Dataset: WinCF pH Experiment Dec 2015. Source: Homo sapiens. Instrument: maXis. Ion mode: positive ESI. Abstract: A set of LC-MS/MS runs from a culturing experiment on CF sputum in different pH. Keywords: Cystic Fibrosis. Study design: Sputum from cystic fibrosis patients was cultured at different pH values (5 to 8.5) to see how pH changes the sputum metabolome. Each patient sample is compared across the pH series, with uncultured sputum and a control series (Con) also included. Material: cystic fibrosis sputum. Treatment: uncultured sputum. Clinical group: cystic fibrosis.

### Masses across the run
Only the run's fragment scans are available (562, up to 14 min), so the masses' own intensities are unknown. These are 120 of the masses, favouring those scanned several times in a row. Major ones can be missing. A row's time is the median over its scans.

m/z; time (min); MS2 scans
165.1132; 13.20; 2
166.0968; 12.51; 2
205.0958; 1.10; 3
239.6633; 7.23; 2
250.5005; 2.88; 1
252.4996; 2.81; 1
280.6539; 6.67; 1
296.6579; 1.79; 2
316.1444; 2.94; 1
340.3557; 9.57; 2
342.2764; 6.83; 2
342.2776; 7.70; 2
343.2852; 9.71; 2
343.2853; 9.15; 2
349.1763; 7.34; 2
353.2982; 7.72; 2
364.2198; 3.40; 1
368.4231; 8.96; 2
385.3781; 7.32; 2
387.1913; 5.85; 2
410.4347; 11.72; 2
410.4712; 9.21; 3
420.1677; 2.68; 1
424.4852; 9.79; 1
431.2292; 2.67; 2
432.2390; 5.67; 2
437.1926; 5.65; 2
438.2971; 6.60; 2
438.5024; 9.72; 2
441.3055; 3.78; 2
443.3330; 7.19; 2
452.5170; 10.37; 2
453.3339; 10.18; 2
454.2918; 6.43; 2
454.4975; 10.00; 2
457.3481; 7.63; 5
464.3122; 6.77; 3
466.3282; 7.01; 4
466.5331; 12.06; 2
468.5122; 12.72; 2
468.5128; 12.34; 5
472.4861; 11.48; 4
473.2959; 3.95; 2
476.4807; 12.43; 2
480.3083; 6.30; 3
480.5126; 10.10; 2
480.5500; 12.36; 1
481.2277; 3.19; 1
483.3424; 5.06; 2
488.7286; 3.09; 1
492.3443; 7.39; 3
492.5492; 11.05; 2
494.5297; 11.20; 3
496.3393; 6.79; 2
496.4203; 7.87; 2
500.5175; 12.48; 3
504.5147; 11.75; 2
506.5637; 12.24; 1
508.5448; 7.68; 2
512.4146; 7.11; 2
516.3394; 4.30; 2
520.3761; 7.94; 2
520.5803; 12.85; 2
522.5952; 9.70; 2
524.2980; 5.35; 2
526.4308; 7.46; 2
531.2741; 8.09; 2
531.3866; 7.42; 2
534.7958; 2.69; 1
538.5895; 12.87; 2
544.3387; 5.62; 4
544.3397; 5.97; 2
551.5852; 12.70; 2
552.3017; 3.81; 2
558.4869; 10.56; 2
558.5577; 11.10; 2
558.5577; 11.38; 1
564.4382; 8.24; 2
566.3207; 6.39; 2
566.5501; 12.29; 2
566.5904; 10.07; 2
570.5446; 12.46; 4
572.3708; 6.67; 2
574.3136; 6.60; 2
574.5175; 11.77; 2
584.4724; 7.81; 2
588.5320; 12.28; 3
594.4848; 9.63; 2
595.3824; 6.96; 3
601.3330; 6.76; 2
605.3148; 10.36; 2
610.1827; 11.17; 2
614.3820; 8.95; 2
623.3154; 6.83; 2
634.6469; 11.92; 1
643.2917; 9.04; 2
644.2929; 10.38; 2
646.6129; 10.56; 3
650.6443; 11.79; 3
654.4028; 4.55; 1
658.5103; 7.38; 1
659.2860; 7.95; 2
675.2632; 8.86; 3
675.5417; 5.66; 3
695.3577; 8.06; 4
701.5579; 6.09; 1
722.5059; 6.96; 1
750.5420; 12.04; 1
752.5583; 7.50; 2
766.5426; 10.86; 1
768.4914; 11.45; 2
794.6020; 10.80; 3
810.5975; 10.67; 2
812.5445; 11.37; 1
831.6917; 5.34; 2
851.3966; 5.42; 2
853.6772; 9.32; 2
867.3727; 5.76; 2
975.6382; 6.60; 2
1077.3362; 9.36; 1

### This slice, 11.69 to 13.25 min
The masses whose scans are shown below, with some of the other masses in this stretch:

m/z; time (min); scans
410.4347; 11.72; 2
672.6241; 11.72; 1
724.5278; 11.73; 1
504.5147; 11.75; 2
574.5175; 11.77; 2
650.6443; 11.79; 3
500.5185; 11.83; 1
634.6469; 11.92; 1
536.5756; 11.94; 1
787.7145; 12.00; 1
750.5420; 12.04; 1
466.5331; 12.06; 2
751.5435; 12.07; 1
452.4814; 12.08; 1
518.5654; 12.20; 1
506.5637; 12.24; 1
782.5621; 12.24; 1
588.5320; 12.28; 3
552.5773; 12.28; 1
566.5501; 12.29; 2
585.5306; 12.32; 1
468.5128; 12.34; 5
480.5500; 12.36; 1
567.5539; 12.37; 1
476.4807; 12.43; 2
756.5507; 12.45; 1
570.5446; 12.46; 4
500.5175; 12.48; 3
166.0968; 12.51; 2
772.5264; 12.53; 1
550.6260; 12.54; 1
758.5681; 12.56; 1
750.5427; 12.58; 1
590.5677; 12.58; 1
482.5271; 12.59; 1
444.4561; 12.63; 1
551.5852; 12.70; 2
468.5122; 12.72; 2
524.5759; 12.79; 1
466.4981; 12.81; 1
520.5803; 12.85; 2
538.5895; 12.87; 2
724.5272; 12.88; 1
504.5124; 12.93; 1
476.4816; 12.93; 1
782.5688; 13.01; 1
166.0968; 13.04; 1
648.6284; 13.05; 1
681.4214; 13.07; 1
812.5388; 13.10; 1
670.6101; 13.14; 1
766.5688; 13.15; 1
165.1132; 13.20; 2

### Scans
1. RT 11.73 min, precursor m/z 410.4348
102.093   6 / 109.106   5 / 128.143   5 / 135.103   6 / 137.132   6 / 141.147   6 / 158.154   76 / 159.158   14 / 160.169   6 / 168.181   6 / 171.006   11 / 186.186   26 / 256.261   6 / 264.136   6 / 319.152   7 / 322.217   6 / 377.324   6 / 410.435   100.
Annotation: Best ion formula, uncertain: C27H56NO+. A better scan would help confirm this.
Peak assignments: 128.143 = C8H18N+; 137.132 = C10H17+; 158.154 = C9H20NO+; 160.169 = C9H22NO+; 410.435 = C27H56NO+ (precursor)

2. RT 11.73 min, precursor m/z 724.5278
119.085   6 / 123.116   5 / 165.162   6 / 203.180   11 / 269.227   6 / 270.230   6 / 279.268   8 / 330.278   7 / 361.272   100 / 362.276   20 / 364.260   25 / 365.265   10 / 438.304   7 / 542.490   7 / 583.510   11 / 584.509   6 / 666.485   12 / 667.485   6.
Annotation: Likely formula C41H74NO7P ([M+H]+, ion C41H75NO7P+).
Peak assignments: 119.085 = C9H11+; 123.116 = C9H15+; 165.162 = C12H21+; 203.180 = C15H23+; 269.227 = C20H29+; 279.268 = C19H35O+; 330.278 = C22H36NO+; 361.272 = C23H37O3+; 542.490 = C36H64NO2+; 583.510 = C39H67O3+; 666.485 = C38H69NO6P+ (loss of C3H6O)

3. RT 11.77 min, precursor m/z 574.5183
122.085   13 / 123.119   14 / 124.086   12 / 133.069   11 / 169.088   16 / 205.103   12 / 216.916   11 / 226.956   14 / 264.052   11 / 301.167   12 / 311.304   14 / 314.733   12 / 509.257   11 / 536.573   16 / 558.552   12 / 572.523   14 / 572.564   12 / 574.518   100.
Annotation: Best ion formula, uncertain: C35H69NNaO3+. Another ion of the same compound would help confirm this. Much of the strong signal is not assigned to this ion.

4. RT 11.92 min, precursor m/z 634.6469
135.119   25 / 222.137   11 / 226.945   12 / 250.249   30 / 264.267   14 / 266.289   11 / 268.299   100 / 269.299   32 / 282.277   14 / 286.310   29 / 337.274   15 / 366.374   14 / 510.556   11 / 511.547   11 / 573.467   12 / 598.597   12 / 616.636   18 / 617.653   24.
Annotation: Composition C42H84NO2+; not identified further.

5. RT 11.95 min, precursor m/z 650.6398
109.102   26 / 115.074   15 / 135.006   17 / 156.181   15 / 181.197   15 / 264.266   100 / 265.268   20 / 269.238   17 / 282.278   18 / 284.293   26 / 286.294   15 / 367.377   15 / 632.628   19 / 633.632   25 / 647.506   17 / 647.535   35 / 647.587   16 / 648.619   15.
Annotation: [M+H]+ of Cer 18:1;O2/24:0, C42H83NO3 (rule-based lipid annotation).
Peak assignments: 109.102 = C8H13+; 115.074 = C6H11O2+; 264.266 = C18H34N+; 282.278 = C18H36NO+; 284.293 = C18H38NO+; 632.628 = C42H82NO2+ (loss of H2O)

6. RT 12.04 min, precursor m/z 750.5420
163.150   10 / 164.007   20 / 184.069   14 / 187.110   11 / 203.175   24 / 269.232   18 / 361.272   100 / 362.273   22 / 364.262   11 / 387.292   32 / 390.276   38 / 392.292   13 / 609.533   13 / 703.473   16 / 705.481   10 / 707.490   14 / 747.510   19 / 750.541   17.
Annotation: Composition C43H77NO7P+; not identified further.
Peak assignments: 187.110 = C13H15O+; 361.272 = C23H37O3+; 387.292 = C28H37N+•; 609.533 = C38H74O3P+; 705.481 = C41H70O7P+ (loss of C2H7N); 707.490 = C40H70NO7P+•; 750.541 = C43H77NO7P+ (precursor)

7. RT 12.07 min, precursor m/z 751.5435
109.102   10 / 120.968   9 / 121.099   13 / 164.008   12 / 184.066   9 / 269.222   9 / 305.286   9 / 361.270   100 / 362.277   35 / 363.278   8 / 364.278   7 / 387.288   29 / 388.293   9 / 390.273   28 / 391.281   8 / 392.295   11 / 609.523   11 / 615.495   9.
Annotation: Tentatively the lipid PE O-38:6 (C43H76NO7P, [M+H]+). What was isolated is the M+1 isotope of that ion.

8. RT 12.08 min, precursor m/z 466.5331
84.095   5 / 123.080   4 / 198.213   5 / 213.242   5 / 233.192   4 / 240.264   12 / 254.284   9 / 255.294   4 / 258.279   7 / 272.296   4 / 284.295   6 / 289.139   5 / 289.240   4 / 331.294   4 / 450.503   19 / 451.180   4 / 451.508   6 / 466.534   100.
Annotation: Best ion formula, uncertain: C32H68N+.

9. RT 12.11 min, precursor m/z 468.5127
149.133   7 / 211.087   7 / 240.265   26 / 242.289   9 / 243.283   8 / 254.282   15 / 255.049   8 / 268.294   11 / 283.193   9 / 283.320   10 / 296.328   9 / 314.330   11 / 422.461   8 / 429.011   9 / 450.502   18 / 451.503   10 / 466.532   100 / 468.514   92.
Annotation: Losses from the precursor: H2O to 450.502. Low-mass fragments fit 149.133 C11H17+.

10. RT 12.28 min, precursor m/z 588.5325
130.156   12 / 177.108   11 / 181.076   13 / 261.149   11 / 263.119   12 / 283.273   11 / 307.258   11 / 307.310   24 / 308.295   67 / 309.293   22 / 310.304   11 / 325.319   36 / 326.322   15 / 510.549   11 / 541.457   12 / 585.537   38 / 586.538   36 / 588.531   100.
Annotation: Best ion formula, uncertain: C36H71NNaO3+. Another ion of the same compound would help confirm this. Much of the strong signal is not assigned to this ion.

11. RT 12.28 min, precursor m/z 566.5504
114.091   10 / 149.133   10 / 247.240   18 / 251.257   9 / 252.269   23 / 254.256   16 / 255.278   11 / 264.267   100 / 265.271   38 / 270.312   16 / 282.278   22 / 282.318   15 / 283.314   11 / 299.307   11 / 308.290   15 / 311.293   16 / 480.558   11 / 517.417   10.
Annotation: Lipid: Cer 18:1;O2/18:0 (C36H71NO3, [M+H]+).
Peak assignments: 114.091 = C6H12NO+; 149.133 = C11H17+; 247.240 = C18H31+; 252.269 = C17H34N+; 264.267 = C18H34N+; 282.278 = C18H36NO+; 311.293 = C20H39O2+

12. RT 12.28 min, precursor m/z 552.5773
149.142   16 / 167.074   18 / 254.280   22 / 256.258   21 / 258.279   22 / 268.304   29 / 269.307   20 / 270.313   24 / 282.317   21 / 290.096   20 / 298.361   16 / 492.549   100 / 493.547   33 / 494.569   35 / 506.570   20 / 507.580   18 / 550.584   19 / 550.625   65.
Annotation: Unknown.

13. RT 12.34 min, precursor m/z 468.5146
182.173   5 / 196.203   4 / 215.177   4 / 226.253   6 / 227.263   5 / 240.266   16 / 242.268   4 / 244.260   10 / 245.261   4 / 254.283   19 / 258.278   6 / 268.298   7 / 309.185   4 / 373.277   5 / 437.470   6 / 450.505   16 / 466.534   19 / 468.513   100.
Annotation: Losses from the precursor: H2O to 450.505.

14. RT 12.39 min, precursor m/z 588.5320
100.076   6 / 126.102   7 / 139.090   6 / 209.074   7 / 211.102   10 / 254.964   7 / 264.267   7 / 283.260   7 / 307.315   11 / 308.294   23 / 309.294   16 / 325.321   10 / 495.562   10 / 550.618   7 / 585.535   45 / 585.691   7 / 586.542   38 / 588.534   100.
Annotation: Elutes with scan 11, and together they fit one molecule, C36H71NO3, as [M+H]+ there and [M+Na]+ here. So this ion is probably C36H71NNaO3+.

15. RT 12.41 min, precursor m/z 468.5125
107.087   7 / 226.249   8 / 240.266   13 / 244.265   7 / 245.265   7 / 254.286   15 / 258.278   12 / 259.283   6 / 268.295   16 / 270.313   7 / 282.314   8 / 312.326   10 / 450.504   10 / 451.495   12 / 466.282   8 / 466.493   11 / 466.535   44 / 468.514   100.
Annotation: Losses from the precursor: H2O to 450.504.

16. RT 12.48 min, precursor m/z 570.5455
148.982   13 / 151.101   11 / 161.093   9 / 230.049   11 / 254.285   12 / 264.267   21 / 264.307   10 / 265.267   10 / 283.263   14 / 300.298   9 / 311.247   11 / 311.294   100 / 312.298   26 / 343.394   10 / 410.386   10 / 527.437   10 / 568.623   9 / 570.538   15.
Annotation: Tentative formulas, best first: C35H72NO4+ 0.15.

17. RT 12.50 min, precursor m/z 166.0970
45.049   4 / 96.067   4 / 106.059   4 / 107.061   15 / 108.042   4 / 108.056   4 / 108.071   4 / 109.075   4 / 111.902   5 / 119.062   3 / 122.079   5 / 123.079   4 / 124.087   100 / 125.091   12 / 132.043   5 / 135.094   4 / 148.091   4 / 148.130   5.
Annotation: Likely formula C8H11N3O ([M+H]+, ion C8H12N3O+). A better scan would help confirm this.
Ranked candidates for C8H11N3O [M+H]+: N-(4,6-dimethylpyrimidin-2-yl)acetamide, CC(=O)Nc1nc(C)cc(C)n1: 0.17; other: 0.83
Peak assignments: 107.061 = C6H7N2+ (loss of C2H5NO); 124.087 = C6H10N3+ (loss of C2H2O)

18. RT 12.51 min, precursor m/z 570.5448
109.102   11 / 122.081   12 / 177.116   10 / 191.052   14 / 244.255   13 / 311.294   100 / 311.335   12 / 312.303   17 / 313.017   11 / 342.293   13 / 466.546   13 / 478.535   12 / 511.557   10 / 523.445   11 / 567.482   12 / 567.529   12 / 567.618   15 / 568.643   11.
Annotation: Best ion formula, uncertain: C35H72NO4+. A better scan would help confirm this.

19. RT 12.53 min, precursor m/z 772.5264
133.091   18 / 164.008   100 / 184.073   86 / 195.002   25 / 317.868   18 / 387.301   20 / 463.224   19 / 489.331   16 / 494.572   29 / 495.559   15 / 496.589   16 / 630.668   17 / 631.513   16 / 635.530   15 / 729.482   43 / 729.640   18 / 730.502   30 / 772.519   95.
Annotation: Best ion formula, uncertain: C43H76NNaO7P+. Another ion of the same compound would help confirm this.
Peak assignments: 164.008 = C2H8NNaO4P+; 195.002 = C3H9NaO6P+; 463.224 = C25H36O6P+; 729.482 = C41H71NaO7P+ (loss of C2H5N); 772.519 = C43H76NNaO7P+ (precursor)

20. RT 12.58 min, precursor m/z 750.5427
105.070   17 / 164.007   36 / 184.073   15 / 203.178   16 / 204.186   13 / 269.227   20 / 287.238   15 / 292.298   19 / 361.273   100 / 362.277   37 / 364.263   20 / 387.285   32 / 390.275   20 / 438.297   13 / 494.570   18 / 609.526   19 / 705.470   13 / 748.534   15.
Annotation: Best ion formula, uncertain: C43H77NO7P+.
Peak assignments: 105.070 = C8H9+; 203.178 = C15H23+; 269.227 = C20H29+; 287.238 = C20H31O+; 292.298 = C20H38N+; 361.273 = C23H37O3+; 364.263 = C25H34NO+; 390.275 = C20H41NO4P+; 438.297 = C21H45NO6P+

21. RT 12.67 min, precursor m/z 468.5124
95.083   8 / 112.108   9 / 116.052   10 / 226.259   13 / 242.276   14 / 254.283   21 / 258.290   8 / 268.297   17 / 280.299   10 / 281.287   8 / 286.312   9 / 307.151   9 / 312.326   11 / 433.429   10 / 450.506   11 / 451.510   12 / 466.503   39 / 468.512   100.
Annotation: Best ion formula, uncertain: C31H66NO+. A better scan would help confirm this.

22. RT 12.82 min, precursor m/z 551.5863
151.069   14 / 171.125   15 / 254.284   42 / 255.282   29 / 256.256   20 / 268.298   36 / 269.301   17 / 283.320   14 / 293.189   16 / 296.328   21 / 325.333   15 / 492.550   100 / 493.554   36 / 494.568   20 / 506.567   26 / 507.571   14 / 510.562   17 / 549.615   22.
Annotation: Losses from the precursor: CH3NO to 506.567. Tentative formulas, best first: C36H75N2O+ 0.22.

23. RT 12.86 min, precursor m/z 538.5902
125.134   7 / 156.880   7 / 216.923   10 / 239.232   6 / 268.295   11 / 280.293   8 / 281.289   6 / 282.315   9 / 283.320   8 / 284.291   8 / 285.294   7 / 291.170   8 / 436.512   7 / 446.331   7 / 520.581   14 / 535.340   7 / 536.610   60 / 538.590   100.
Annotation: Losses from the precursor: H2O to 520.581.

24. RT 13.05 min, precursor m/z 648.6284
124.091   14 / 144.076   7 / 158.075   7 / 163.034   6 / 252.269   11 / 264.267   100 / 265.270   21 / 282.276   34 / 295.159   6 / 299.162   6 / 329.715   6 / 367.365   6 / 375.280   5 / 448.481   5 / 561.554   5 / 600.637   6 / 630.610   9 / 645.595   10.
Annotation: ceramide; Cer 18:1;O2/24:1; C42H81NO3; [M+H]+.
Peak assignments: 252.269 = C17H34N+; 264.267 = C18H34N+

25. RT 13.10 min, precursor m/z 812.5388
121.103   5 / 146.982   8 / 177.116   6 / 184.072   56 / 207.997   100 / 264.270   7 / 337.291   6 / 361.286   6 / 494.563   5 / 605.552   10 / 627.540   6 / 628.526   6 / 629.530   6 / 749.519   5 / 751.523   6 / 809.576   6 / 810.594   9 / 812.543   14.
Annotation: Best ion formula, uncertain: C44H79NO10P+.
Peak assignments: 494.563 = C34H72N+; 628.526 = C40H70NO4+; 629.530 = C37H73O7+; 751.523 = C43H76O8P+ (loss of CH3NO2); 812.543 = C44H79NO10P+ (precursor)

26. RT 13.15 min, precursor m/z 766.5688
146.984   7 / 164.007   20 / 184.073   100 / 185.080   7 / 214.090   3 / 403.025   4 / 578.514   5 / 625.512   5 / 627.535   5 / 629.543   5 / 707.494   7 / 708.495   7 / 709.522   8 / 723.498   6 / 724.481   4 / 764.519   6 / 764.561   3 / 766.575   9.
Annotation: Best ion formula, uncertain: C44H81NO7P+. Class: Glycerophospholipids.
Peak assignments: 146.984 = C4H4O4P+; 185.080 = C9H13O4+; 578.514 = C36H68NO4+; 627.535 = C41H71O4+; 707.494 = C41H72O7P+ (loss of C3H9N); 708.495 = C40H71NO7P+ (loss of C4H10); 766.575 = C44H81NO7P+ (precursor)

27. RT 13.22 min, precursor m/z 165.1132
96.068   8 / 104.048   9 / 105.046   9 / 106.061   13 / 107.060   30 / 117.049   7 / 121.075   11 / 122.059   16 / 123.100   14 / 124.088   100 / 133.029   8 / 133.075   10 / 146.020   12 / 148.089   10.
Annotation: Best ion formula, uncertain: C8H13N4+.
Peak assignments: 104.048 = C7H6N+ (loss of CH7N3); 107.060 = C6H7N2+ (loss of C2H6N2); 121.075 = C7H9N2+ (loss of CH4N2); 122.059 = C5H6N4+•; 124.088 = C6H10N3+ (loss of C2H3N)

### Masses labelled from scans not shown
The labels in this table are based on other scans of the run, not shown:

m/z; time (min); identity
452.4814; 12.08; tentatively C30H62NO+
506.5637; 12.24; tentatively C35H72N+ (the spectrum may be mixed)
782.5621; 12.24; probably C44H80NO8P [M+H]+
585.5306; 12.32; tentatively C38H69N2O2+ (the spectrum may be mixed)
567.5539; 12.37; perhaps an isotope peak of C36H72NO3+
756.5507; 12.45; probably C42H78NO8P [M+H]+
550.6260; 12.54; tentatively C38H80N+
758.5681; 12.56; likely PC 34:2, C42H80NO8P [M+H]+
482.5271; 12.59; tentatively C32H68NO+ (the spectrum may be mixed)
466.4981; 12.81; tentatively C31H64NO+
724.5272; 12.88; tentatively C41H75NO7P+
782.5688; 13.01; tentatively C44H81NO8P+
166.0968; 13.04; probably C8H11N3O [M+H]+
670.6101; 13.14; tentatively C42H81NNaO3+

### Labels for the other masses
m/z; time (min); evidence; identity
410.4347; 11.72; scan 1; tentatively C27H56NO+
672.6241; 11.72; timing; probably [M+Na]+ of the molecule that gives 650.6443 (Cer 18:1;O2/24:0)
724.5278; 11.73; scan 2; probably C41H74NO7P [M+H]+
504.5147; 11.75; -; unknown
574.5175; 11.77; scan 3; tentatively C35H69NNaO3+ (the spectrum may be mixed)
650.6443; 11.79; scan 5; Cer 18:1;O2/24:0, C42H83NO3 [M+H]+
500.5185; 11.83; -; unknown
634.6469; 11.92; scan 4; probably C42H84NO2+
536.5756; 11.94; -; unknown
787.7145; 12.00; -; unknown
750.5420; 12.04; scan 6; C43H77NO7P+
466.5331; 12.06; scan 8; tentatively C32H68N+
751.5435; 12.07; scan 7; perhaps an isotope peak of C43H77NO7P+
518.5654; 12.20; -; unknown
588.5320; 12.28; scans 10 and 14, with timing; probably [M+Na]+ of the molecule that gives 566.5501 (Cer 18:1;O2/18:0)
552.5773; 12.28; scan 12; unknown
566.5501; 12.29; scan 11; Cer 18:1;O2/18:0, C36H71NO3 [M+H]+
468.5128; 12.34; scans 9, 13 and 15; unknown
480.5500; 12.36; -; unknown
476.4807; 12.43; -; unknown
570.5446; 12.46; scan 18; tentatively C35H72NO4+
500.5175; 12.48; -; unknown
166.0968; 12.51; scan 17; probably C8H11N3O [M+H]+
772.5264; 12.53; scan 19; tentatively C43H76NNaO7P+
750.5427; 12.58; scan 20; tentatively C43H77NO7P+
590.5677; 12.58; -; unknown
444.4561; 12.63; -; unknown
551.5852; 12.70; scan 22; unknown
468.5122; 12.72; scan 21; tentatively C31H66NO+
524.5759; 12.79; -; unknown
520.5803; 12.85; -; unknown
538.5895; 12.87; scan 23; unknown
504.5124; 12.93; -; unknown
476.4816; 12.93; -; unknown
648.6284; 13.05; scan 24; Cer 18:1;O2/24:1, C42H81NO3 [M+H]+
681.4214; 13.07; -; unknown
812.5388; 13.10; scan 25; tentatively C44H79NO10P+
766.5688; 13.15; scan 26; tentatively C44H81NO7P+
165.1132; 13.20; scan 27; tentatively C8H13N4+

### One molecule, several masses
- At 11.79 min, 2 masses probably come from one molecule, Cer 18:1;O2/24:0 (C42H83NO3): 650.6443 [M+H]+ and 672.6241 [M+Na]+.
- At 12.29 min, 2 masses probably come from one molecule, Cer 18:1;O2/18:0 (C36H71NO3): 566.5501 [M+H]+ and 588.5320 [M+Na]+.